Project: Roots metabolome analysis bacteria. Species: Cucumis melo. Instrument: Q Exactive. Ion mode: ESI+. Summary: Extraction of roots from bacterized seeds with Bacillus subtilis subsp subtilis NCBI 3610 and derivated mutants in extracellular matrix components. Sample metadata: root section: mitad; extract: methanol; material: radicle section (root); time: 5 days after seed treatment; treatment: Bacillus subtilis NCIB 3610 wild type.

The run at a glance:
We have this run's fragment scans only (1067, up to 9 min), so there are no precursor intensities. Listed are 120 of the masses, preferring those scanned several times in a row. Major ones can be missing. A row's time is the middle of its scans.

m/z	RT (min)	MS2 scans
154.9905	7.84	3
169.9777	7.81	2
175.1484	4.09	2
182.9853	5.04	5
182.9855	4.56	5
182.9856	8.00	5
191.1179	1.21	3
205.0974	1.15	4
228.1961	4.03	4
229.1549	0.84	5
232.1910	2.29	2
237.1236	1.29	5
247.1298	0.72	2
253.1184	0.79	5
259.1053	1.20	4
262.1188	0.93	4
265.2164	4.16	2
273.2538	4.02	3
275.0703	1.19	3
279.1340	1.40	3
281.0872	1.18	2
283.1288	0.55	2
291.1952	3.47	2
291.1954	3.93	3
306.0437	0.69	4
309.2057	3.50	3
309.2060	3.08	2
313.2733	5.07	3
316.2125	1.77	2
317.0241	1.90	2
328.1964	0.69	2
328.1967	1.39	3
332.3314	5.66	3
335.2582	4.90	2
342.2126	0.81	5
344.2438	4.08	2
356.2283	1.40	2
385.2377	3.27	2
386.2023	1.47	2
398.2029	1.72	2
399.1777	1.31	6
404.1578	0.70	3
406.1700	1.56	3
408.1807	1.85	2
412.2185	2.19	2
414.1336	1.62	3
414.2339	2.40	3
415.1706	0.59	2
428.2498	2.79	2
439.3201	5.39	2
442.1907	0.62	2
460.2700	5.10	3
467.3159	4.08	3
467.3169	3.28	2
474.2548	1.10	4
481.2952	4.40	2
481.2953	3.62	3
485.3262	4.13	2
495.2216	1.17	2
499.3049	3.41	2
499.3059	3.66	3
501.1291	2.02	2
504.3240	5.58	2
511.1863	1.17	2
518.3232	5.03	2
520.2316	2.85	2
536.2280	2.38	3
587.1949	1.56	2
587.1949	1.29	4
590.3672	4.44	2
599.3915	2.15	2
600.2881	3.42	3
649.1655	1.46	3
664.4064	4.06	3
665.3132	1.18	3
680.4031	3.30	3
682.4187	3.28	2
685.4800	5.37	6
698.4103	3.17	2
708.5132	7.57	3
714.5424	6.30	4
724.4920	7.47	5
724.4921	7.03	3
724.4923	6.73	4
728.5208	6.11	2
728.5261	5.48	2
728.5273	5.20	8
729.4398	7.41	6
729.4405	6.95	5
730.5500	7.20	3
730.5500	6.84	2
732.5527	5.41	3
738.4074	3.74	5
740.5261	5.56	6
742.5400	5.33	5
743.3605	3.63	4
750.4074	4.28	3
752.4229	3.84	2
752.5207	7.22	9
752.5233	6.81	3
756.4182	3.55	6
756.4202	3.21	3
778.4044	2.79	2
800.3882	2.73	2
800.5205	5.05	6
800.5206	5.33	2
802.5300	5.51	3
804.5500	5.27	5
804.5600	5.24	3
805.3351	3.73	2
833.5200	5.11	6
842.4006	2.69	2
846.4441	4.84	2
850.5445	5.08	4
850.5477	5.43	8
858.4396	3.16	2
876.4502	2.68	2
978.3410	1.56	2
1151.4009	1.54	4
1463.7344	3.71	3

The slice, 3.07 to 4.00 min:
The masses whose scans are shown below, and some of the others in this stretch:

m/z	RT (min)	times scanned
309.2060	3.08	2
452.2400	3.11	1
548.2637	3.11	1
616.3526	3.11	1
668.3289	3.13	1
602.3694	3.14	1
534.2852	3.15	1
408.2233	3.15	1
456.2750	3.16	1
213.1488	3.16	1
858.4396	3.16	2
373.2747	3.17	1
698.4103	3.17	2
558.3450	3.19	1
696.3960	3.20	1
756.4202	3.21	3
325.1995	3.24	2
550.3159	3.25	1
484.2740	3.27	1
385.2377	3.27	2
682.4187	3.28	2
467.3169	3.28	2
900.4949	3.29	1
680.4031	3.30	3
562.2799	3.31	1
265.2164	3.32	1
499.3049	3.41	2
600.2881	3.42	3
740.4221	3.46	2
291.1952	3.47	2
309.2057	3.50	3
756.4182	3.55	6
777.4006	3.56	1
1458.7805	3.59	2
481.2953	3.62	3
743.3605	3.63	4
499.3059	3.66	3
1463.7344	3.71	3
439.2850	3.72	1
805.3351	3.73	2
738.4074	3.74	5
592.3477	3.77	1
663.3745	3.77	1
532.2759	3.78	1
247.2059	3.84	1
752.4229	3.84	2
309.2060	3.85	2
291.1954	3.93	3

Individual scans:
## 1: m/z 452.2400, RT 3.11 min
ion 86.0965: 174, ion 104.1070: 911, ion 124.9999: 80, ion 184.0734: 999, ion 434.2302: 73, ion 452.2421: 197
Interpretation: Likely formula C20H38NO8P ([M+H]+, ion C20H39NO8P+).
Assigned peaks: 452.2421: precursor; 434.2302: C20H37NO7P+ (H2O lost); 184.0734: C5H15NO4P+; 124.9999: C2H6O4P+; 104.1070: C5H14NO+; 86.0965: C5H12N+

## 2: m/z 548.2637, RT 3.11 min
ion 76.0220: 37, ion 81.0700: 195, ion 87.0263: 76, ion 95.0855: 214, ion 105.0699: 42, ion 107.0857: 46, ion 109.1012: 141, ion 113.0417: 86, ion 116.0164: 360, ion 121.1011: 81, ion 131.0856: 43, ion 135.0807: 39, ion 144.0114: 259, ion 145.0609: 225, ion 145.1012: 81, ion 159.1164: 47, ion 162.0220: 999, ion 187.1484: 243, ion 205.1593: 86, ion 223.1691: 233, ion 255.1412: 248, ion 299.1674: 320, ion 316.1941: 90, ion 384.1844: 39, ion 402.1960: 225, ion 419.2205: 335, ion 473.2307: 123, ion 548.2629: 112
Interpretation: Likely formula C24H41N3O9S ([M+H]+, ion C24H42N3O9S+).
Assigned peaks: 548.2629: precursor; 473.2307: C22H37N2O7S+ (C2H5NO2 lost); 419.2205: C19H35N2O6S+; 402.1960: C19H32NO6S+; 316.1941: C16H30NO3S+; 299.1674: C16H27O3S+; 255.1412: C14H23O2S+; 223.1691: C14H23O2+; 205.1593: C14H21O+; 187.1484: C14H19+; 162.0220: C5H8NO3S+; 159.1164: C12H15+; 145.1012: C11H13+; 145.0609: C5H9N2O3+; 144.0114: C5H6NO2S+; 131.0856: C10H11+; 121.1011: C9H13+; 116.0164: C4H6NOS+; 113.0417: C6H9S+; 109.1012: C8H13+; 107.0857: C8H11+; 105.0699: C8H9+; 95.0855: C7H11+; 87.0263: C4H7S+; 81.0700: C6H9+

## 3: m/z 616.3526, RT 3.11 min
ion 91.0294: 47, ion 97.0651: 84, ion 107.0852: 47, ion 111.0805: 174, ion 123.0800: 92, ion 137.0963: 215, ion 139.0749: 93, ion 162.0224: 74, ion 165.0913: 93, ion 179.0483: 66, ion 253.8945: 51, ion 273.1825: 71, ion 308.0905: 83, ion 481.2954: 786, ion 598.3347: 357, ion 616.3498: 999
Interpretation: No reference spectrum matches. No formula scored well. By mass alone: 137.0963 C9H13O+, 111.0805 C7H11O+, 107.0852 C8H11+, 97.0651 C6H9O+, 91.0294 C5H3N2+.

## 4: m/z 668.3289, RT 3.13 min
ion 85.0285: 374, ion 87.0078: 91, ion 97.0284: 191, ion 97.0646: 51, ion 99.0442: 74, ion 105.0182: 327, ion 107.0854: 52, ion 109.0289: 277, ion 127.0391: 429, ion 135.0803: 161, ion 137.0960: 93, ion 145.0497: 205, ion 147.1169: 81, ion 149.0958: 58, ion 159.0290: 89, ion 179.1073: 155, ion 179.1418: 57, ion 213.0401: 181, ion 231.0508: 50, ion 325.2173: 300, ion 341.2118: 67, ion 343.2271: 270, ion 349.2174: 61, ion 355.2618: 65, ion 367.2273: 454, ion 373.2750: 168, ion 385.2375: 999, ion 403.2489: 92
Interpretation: Tentative composition C33H50NO13+.
Assigned peaks: 403.2489: C24H35O5+; 385.2375: C24H33O4+; 373.2750: C24H37O3+; 367.2273: C24H31O3+; 355.2618: C24H35O2+; 349.2174: C24H29O2+; 343.2271: C22H31O3+; 341.2118: C22H29O3+; 325.2173: C22H29O2+; 231.0508: C9H11O7+; 213.0401: C9H9O6+; 179.1073: C11H15O2+; 159.0290: C6H7O5+; 149.0958: C10H13O+; 147.1169: C11H15+; 145.0497: C6H9O4+; 137.0960: C9H13O+; 135.0803: C9H11O+; 127.0391: C6H7O3+; 109.0289: C6H5O2+; 107.0854: C8H11+; 105.0182: C3H5O4+; 99.0442: C5H7O2+; 97.0646: C6H9O+; 97.0284: C5H5O2+; 87.0078: C3H3O3+; 85.0285: C4H5O2+

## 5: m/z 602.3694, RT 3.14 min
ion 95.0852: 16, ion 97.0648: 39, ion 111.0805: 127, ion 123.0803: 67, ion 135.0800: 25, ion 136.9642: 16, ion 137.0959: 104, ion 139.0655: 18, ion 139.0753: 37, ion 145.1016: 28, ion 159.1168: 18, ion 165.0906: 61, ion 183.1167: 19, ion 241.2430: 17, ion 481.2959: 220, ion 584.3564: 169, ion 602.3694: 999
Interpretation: Tentative composition C34H52NO8+. This scan alone may not settle the call.
Assigned peaks: 602.3694: precursor; 584.3564: C34H50NO7+ (H2O lost); 481.2959: C30H41O5+; 183.1167: C14H15+; 165.0906: C10H13O2+; 159.1168: C12H15+; 145.1016: C11H13+; 139.0753: C8H11O2+; 137.0959: C9H13O+; 135.0800: C9H11O+; 123.0803: C8H11O+; 111.0805: C7H11O+; 97.0648: C6H9O+; 95.0852: C7H11+

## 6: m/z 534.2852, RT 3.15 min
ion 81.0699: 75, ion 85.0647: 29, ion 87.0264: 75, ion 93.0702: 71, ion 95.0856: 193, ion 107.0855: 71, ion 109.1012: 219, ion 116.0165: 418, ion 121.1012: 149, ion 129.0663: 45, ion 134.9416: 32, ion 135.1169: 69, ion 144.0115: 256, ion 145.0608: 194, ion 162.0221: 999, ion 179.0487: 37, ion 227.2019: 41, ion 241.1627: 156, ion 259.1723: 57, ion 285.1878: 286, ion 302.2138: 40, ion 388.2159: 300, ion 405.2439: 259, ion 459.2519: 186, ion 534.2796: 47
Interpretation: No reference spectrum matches. No formula scored well. Mass differences fit C2H5NO2 to 459.2519, C5H7NO3 to 405.2439. By mass alone: 145.0608 C5H9N2O3+, 135.1169 C10H15+, 121.1012 C9H13+, 109.1012 C8H13+, 107.0855 C8H11+, 95.0856 C7H11+, 93.0702 C7H9+, 81.0699 C6H9+.

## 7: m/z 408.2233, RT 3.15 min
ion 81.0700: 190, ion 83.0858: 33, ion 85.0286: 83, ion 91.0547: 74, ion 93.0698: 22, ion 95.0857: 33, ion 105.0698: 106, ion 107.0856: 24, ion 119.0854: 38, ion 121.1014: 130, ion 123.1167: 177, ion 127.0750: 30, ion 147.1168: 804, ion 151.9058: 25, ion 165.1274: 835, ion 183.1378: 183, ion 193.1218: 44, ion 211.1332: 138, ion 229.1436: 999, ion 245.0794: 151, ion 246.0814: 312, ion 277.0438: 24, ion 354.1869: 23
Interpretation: Composition C18H34NO9+; not identified further.
Assigned peaks: 246.0814: C6H16NO9+; 229.1436: C12H21O4+; 211.1332: C12H19O3+; 193.1218: C12H17O2+; 183.1378: C11H19O2+; 165.1274: C11H17O+; 147.1168: C11H15+; 123.1167: C9H15+; 121.1014: C9H13+; 105.0698: C8H9+; 91.0547: C7H7+; 85.0286: C4H5O2+; 81.0700: C6H9+

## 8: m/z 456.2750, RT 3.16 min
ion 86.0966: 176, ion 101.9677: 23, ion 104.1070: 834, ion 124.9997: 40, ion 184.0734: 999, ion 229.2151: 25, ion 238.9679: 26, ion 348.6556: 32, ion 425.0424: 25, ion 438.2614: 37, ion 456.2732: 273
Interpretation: Tentatively the lipid LPC 12:0;O (C20H42NO8P, [M+H]+).
Assigned peaks: 456.2732: precursor; 184.0734: C5H15NO4P+; 104.1070: C5H14NO+; 86.0966: C5H12N+

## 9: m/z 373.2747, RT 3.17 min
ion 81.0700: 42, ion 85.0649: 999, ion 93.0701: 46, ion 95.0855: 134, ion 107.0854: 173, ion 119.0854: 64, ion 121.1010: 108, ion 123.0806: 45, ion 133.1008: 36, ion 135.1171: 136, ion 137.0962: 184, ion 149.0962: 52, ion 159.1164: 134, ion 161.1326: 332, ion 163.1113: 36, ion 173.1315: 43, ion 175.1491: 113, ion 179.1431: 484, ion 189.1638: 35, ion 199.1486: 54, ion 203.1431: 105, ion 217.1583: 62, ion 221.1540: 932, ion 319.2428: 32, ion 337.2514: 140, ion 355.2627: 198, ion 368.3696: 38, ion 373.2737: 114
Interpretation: Composition C24H37O3+; not identified further.
Assigned peaks: 373.2737: precursor; 355.2627: C24H35O2+ (H2O lost); 337.2514: C24H33O+ (2 H2O lost); 221.1540: C14H21O2+; 217.1583: C15H21O+; 203.1431: C14H19O+; 199.1486: C15H19+; 179.1431: C12H19O+; 175.1491: C13H19+; 161.1326: C12H17+; 159.1164: C12H15+; 149.0962: C10H13O+; 137.0962: C9H13O+; 135.1171: C10H15+; 123.0806: C8H11O+; 121.1010: C9H13+; 119.0854: C9H11+; 107.0854: C8H11+; 95.0855: C7H11+; 93.0701: C7H9+; 85.0649: C5H9O+; 81.0700: C6H9+

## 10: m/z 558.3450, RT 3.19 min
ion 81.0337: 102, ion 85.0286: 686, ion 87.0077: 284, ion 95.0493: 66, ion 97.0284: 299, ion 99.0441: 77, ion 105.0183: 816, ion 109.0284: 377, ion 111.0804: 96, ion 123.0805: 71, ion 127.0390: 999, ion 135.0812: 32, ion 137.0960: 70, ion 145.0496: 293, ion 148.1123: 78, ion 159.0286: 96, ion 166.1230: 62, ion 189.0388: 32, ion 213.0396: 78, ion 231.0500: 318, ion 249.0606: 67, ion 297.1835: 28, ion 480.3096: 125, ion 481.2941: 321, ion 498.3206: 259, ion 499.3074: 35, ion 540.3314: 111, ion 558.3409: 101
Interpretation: Tentatively CC(=O)OC(C)(C)C=CC(=O)C(C)(O)C1C(O)CC2(C)C3CC=C4C(CC(N)C(=O)C4(C)C)C3(C)C(=O)CC12C (C32H47NO7, [M+H]+). This scan alone may not settle the call.
Ranked candidates for C32H47NO7 [M+H]+: CC(=O)OC(C)(C)C=CC(=O)C(C)(O)C1C(O)CC2(C)C3CC=C4C(CC(N)C(=O)C4(C)C)C3(C)C(=O)CC12C, p=0.62; something else, p=0.38
Assigned peaks: 558.3409: precursor; 540.3314: C32H46NO6+ (H2O lost); 498.3206: C30H44NO5+ (C2H4O2 lost); 481.2941: C30H41O5+ (C2H7NO2 lost); 480.3096: C30H42NO4+ (C2H6O3 lost); 231.0500: C9H11O7+; 213.0396: C9H9O6+; 166.1230: C10H16NO+; 159.0286: C6H7O5+; 148.1123: C10H14N+; 145.0496: C6H9O4+; 137.0960: C9H13O+; 127.0390: C6H7O3+; 123.0805: C8H11O+; 111.0804: C7H11O+; 109.0284: C6H5O2+; 105.0183: C3H5O4+; 99.0441: C5H7O2+; 97.0284: C5H5O2+; 95.0493: C6H7O+; 87.0077: C3H3O3+; 85.0286: C4H5O2+; 81.0337: C5H5O+

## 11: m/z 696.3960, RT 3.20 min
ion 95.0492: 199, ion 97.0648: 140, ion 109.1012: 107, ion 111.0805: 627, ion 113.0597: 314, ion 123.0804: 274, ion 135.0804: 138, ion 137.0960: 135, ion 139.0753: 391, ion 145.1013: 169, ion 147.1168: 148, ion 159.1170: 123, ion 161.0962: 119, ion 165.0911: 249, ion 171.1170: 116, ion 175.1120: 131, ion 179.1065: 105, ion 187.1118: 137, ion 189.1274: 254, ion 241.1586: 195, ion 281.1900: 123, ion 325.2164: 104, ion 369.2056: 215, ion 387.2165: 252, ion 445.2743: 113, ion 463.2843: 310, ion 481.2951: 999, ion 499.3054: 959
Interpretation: Level 3: C36H54O12 | [M+NH4]+ | arvenin III or isomer | CC(C)(O)C=CC(=O)C(C)(O)C1C(O)CC2(C)C3CC=C4C(CC(OC5OC(CO)C(O)C(O)C5O)C(=O)C4(C)C)C3(C)C(=O)CC12C.
Assigned peaks: 499.3054: C30H43O6+; 387.2165: C23H31O5+; 369.2056: C23H29O4+; 241.1586: C17H21O+; 189.1274: C13H17O+; 187.1118: C13H15O+; 175.1120: C12H15O+; 171.1170: C13H15+; 161.0962: C11H13O+; 159.1170: C12H15+; 147.1168: C11H15+; 145.1013: C11H13+; 139.0753: C8H11O2+; 137.0960: C9H13O+; 135.0804: C9H11O+; 123.0804: C8H11O+; 113.0597: C6H9O2+; 111.0805: C7H11O+; 109.1012: C8H13+; 97.0648: C6H9O+; 95.0492: C6H7O+

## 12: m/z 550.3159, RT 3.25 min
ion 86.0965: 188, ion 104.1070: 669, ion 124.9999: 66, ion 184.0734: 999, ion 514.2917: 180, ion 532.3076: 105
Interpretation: Composition C26H49NO9P+; not identified further.
Assigned peaks: 514.2917: C26H45NO7P+ (2 H2O lost); 184.0734: C5H15NO4P+; 124.9999: C2H6O4P+; 104.1070: C5H14NO+; 86.0965: C5H12N+

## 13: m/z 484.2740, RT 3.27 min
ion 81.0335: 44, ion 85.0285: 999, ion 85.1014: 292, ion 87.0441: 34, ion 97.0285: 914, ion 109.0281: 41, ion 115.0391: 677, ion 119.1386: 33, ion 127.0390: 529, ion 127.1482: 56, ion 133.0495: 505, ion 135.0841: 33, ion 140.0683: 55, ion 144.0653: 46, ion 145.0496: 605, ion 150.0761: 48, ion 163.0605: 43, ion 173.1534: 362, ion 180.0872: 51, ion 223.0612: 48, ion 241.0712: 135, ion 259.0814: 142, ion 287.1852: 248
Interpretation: Likely formula C21H38O11 ([M+NH4]+, ion C21H42NO11+).
Assigned peaks: 287.1852: C15H27O5+; 259.0814: C11H15O7+; 241.0712: C11H13O6+; 223.0612: C11H11O5+; 180.0872: C6H14NO5+; 173.1534: C10H21O2+; 163.0605: C6H11O5+; 150.0761: C5H12NO4+; 145.0496: C6H9O4+; 133.0495: C5H9O4+; 127.1482: C9H19+; 127.0390: C6H7O3+; 115.0391: C5H7O3+; 109.0281: C6H5O2+; 97.0285: C5H5O2+; 85.1014: C6H13+; 85.0285: C4H5O2+; 81.0335: C5H5O+

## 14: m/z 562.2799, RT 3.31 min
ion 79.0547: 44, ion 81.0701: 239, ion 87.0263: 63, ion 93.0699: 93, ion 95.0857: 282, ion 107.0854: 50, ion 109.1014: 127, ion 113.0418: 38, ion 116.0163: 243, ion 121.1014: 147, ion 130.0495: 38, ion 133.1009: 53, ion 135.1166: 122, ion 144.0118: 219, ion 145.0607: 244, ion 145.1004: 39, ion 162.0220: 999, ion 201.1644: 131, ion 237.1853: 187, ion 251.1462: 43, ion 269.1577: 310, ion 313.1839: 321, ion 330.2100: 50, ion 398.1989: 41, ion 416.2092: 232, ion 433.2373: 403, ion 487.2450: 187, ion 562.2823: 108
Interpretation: Likely formula C25H43N3O9S ([M+H]+, ion C25H44N3O9S+).
Assigned peaks: 562.2823: precursor; 433.2373: C20H37N2O6S+; 416.2092: C20H34NO6S+; 398.1989: C20H32NO5S+; 330.2100: C17H32NO3S+; 313.1839: C17H29O3S+; 269.1577: C15H25O2S+; 251.1462: C15H23OS+; 237.1853: C15H25O2+; 201.1644: C15H21+; 162.0220: C5H8NO3S+; 145.0607: C5H9N2O3+; 144.0118: C5H6NO2S+; 135.1166: C10H15+; 133.1009: C10H13+; 121.1014: C9H13+; 116.0163: C4H6NOS+; 109.1014: C8H13+; 107.0854: C8H11+; 95.0857: C7H11+; 93.0699: C7H9+; 87.0263: C4H7S+; 81.0701: C6H9+; 79.0547: C6H7+

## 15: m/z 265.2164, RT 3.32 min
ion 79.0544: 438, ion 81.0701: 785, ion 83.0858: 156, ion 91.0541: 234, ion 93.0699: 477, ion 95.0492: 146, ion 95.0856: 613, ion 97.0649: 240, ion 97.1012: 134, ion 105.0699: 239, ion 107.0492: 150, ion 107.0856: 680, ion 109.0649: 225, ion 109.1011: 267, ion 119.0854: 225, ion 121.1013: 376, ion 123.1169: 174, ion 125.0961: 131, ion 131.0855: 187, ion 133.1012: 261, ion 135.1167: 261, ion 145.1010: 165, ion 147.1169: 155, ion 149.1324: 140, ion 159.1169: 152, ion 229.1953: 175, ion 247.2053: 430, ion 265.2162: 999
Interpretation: Composition C17H29O2+; not identified further.
Assigned peaks: 265.2162: precursor; 247.2053: C17H27O+ (H2O lost); 229.1953: C17H25+ (2 H2O lost); 149.1324: C11H17+; 147.1169: C11H15+; 145.1010: C11H13+; 135.1167: C10H15+; 133.1012: C10H13+; 131.0855: C10H11+; 125.0961: C8H13O+; 123.1169: C9H15+; 121.1013: C9H13+; 119.0854: C9H11+; 109.1011: C8H13+; 109.0649: C7H9O+; 107.0856: C8H11+; 107.0492: C7H7O+; 105.0699: C8H9+; 97.1012: C7H13+; 97.0649: C6H9O+; 95.0856: C7H11+; 95.0492: C6H7O+; 93.0699: C7H9+; 91.0541: C7H7+; 83.0858: C6H11+; 81.0701: C6H9+; 79.0544: C6H7+

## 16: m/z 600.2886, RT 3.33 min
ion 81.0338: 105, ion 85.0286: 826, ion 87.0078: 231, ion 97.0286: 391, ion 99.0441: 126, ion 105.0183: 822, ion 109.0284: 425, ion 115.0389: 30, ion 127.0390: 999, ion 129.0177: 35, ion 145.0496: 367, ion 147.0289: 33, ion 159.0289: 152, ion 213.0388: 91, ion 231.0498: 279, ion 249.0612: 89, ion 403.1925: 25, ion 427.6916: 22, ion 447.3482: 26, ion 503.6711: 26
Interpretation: Likely formula C25H42O15 ([M+NH4]+, ion C25H46NO15+).
Assigned peaks: 249.0612: C9H13O8+; 231.0498: C9H11O7+; 213.0388: C9H9O6+; 159.0289: C6H7O5+; 145.0496: C6H9O4+; 127.0390: C6H7O3+; 109.0284: C6H5O2+; 105.0183: C3H5O4+; 99.0441: C5H7O2+; 97.0286: C5H5O2+; 87.0078: C3H3O3+; 85.0286: C4H5O2+; 81.0338: C5H5O+

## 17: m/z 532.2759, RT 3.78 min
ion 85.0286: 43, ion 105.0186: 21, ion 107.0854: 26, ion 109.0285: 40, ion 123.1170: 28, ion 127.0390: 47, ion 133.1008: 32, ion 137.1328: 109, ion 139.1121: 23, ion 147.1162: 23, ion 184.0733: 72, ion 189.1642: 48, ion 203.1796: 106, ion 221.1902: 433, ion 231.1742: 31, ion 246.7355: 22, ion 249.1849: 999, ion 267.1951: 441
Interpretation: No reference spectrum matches. Tentative formulas, best first: C25H42NO11+ 0.84. The first would be C25H38O11 as [M+NH4]+. Assuming C25H42NO11+: peaks explained: 267.1951 C16H27O3+, 249.1849 C16H25O2+, 221.1902 C15H25O+, 203.1796 C15H23+, 189.1642 C14H21+, 137.1328 C10H17+, 127.0390 C6H7O3+, 109.0285 C6H5O2+, 85.0286 C4H5O2+.

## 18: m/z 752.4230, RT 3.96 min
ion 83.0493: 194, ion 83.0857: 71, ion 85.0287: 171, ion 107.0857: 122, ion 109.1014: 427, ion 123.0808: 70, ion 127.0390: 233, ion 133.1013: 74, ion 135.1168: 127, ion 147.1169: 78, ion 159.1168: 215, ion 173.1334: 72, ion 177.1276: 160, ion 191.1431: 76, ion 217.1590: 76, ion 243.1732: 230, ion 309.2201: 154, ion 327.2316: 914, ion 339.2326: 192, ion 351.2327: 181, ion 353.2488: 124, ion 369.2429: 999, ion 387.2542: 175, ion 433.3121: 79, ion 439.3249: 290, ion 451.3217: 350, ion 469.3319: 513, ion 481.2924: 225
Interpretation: Likely formula C39H58O13 ([M+NH4]+, ion C39H62NO13+). This scan alone may not settle the call.
Assigned peaks: 469.3319: C30H45O4+; 451.3217: C30H43O3+; 439.3249: C22H47O8+; 433.3121: C30H41O2+; 387.2542: C24H35O4+; 369.2429: C24H33O3+; 353.2488: C24H33O2+; 351.2327: C24H31O2+; 339.2326: C23H31O2+; 327.2316: C22H31O2+; 309.2201: C22H29O+; 217.1590: C15H21O+; 191.1431: C13H19O+; 177.1276: C12H17O+; 173.1334: C13H17+; 159.1168: C12H15+; 147.1169: C11H15+; 135.1168: C10H15+; 133.1013: C10H13+; 127.0390: C6H7O3+; 123.0808: C8H11O+; 109.1014: C8H13+; 107.0857: C8H11+; 85.0287: C4H5O2+; 83.0857: C6H11+; 83.0493: C5H7O+

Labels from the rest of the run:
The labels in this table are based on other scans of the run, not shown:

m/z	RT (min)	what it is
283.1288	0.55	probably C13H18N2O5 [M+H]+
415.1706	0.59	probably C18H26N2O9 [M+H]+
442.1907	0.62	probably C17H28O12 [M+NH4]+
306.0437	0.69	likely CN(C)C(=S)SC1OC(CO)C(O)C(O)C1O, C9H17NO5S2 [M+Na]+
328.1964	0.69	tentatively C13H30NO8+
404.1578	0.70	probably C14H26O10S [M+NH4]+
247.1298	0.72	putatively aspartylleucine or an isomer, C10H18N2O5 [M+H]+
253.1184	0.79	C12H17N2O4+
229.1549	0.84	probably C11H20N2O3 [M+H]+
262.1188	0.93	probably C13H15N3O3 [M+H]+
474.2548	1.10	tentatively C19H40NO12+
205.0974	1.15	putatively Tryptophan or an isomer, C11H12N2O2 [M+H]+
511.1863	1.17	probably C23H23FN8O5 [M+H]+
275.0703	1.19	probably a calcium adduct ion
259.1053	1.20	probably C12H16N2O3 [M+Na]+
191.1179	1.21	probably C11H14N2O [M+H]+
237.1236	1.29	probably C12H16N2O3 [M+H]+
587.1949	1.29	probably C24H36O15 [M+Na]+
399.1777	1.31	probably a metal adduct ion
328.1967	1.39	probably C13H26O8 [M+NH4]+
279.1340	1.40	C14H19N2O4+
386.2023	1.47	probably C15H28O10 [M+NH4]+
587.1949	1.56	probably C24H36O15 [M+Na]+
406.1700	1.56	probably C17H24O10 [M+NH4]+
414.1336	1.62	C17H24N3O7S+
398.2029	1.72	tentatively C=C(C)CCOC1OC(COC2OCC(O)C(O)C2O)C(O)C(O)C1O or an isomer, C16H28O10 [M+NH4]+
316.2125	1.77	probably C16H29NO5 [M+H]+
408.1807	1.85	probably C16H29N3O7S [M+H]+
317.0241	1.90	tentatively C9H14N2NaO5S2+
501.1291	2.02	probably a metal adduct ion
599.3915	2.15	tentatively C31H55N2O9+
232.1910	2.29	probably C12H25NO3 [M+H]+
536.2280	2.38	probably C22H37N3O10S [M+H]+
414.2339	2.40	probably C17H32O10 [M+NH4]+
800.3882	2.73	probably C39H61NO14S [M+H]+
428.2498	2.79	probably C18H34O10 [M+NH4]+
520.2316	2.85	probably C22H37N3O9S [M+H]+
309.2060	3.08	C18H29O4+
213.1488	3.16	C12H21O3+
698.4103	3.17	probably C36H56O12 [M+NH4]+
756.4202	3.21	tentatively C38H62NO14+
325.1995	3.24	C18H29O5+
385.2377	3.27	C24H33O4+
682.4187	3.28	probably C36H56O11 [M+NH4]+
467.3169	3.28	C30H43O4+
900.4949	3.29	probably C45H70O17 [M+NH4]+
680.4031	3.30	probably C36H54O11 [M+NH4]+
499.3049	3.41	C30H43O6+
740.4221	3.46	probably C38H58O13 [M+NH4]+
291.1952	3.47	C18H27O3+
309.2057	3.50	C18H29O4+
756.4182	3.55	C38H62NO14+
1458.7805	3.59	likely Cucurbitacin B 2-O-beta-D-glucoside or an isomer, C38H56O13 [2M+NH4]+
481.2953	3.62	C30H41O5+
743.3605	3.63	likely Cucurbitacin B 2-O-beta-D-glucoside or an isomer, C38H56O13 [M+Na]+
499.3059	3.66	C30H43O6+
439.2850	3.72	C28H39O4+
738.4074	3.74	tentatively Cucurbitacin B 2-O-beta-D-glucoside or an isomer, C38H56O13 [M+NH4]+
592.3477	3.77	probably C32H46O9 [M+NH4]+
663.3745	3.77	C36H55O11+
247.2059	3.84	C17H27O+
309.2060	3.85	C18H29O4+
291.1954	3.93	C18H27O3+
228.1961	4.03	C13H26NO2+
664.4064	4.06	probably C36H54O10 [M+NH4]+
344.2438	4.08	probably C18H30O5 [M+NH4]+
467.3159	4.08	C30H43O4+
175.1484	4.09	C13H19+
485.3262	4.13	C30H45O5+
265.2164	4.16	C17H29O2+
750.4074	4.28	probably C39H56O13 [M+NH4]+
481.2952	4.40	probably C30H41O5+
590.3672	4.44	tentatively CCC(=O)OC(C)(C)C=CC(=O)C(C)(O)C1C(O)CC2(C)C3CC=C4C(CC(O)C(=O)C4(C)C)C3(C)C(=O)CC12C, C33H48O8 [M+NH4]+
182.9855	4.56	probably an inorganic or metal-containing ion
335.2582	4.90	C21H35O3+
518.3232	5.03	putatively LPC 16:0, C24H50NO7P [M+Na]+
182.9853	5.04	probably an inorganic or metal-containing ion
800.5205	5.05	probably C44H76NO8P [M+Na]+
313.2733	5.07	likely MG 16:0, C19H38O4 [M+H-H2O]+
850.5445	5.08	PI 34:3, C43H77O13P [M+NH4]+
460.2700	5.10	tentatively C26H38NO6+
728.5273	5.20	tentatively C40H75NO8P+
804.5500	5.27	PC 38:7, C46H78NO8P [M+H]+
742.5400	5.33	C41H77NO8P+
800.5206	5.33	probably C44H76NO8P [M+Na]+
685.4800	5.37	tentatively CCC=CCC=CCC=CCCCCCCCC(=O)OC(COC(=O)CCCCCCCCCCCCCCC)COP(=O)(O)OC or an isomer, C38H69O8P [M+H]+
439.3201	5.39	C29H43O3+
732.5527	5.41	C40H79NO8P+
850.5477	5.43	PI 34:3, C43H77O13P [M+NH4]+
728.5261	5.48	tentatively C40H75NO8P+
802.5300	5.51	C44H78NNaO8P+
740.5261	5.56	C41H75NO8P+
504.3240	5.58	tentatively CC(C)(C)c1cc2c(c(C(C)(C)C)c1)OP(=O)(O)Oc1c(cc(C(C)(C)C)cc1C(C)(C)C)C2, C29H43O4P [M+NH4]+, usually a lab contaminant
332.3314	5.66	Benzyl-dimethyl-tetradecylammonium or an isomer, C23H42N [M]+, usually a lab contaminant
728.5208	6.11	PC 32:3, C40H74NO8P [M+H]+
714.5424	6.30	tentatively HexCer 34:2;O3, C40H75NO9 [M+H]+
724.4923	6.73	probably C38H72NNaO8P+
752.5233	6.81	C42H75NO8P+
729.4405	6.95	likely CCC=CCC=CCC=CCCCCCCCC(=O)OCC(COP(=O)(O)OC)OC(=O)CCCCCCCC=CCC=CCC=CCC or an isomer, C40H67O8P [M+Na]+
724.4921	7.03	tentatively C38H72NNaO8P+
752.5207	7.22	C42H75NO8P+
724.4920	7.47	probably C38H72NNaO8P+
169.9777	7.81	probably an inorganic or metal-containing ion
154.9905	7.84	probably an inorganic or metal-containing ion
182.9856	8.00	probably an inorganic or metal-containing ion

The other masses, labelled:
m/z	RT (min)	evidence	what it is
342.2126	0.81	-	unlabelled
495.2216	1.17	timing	probably [2M+Na]+ of the molecule that gives 259.1053 (C12H16N2O3)
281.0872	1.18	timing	probably [M+2Na-H]+ of the molecule that gives 259.1053 (C12H16N2O3)
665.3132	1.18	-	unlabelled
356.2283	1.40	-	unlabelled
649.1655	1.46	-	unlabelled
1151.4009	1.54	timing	probably [2M+Na]+ of the molecule that gives 587.1949 (C24H36O15)
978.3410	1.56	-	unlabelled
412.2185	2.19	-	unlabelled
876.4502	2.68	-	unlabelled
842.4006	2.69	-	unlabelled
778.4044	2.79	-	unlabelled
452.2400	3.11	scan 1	probably C20H38NO8P [M+H]+
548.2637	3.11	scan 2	probably C24H41N3O9S [M+H]+
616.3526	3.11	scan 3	unlabelled
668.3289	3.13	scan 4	tentatively C33H50NO13+
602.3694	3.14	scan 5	tentatively C34H52NO8+
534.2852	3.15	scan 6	unlabelled
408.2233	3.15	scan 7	C18H34NO9+
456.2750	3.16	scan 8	tentatively LPC 12:0;O, C20H42NO8P [M+H]+
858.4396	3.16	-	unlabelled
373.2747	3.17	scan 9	C24H37O3+
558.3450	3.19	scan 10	tentatively CC(=O)OC(C)(C)C=CC(=O)C(C)(O)C1C(O)CC2(C)C3CC=C4C(CC(N)C(=O)C4(C)C)C3(C)C(=O)CC12C, C32H47NO7 [M+H]+
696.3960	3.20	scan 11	tentatively arvenin III or an isomer, C36H54O12 [M+NH4]+
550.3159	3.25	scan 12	C26H49NO9P+
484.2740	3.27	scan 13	probably C21H38O11 [M+NH4]+
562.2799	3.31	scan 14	probably C25H43N3O9S [M+H]+
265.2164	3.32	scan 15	C17H29O2+
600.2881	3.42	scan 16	probably C25H42O15 [M+NH4]+
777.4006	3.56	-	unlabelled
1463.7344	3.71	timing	probably [2M+Na]+ of the molecule that gives 738.4074 (tentatively Cucurbitacin B 2-O-beta-D-glucoside or an isomer)
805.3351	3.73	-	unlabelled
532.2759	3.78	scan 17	unlabelled
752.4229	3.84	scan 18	probably C39H58O13 [M+NH4]+
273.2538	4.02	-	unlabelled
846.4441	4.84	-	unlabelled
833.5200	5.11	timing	probably [M+H]+ of the molecule that gives 850.5445 (PI 34:3)
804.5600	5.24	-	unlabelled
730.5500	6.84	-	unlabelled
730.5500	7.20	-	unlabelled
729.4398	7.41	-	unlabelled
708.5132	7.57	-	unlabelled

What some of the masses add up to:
- At 1.20 min, 3 masses probably come from one molecule, C12H16N2O3: 259.1053 [M+Na]+, 281.0872 [M+2Na-H]+ and 495.2216 [2M+Na]+.
- At 1.56 min, 2 masses probably come from one molecule, C24H36O15: 587.1949 [M+Na]+ and 1151.4009 [2M+Na]+.
- At 3.74 min, 2 masses probably come from one molecule, tentatively Cucurbitacin B 2-O-beta-D-glucoside or an isomer (C38H56O13): 738.4074 [M+NH4]+ and 1463.7344 [2M+Na]+.
- At 5.08 min, 2 masses probably come from one molecule, PI 34:3 (C43H77O13P): 850.5445 [M+NH4]+ and 833.5200 [M+H]+.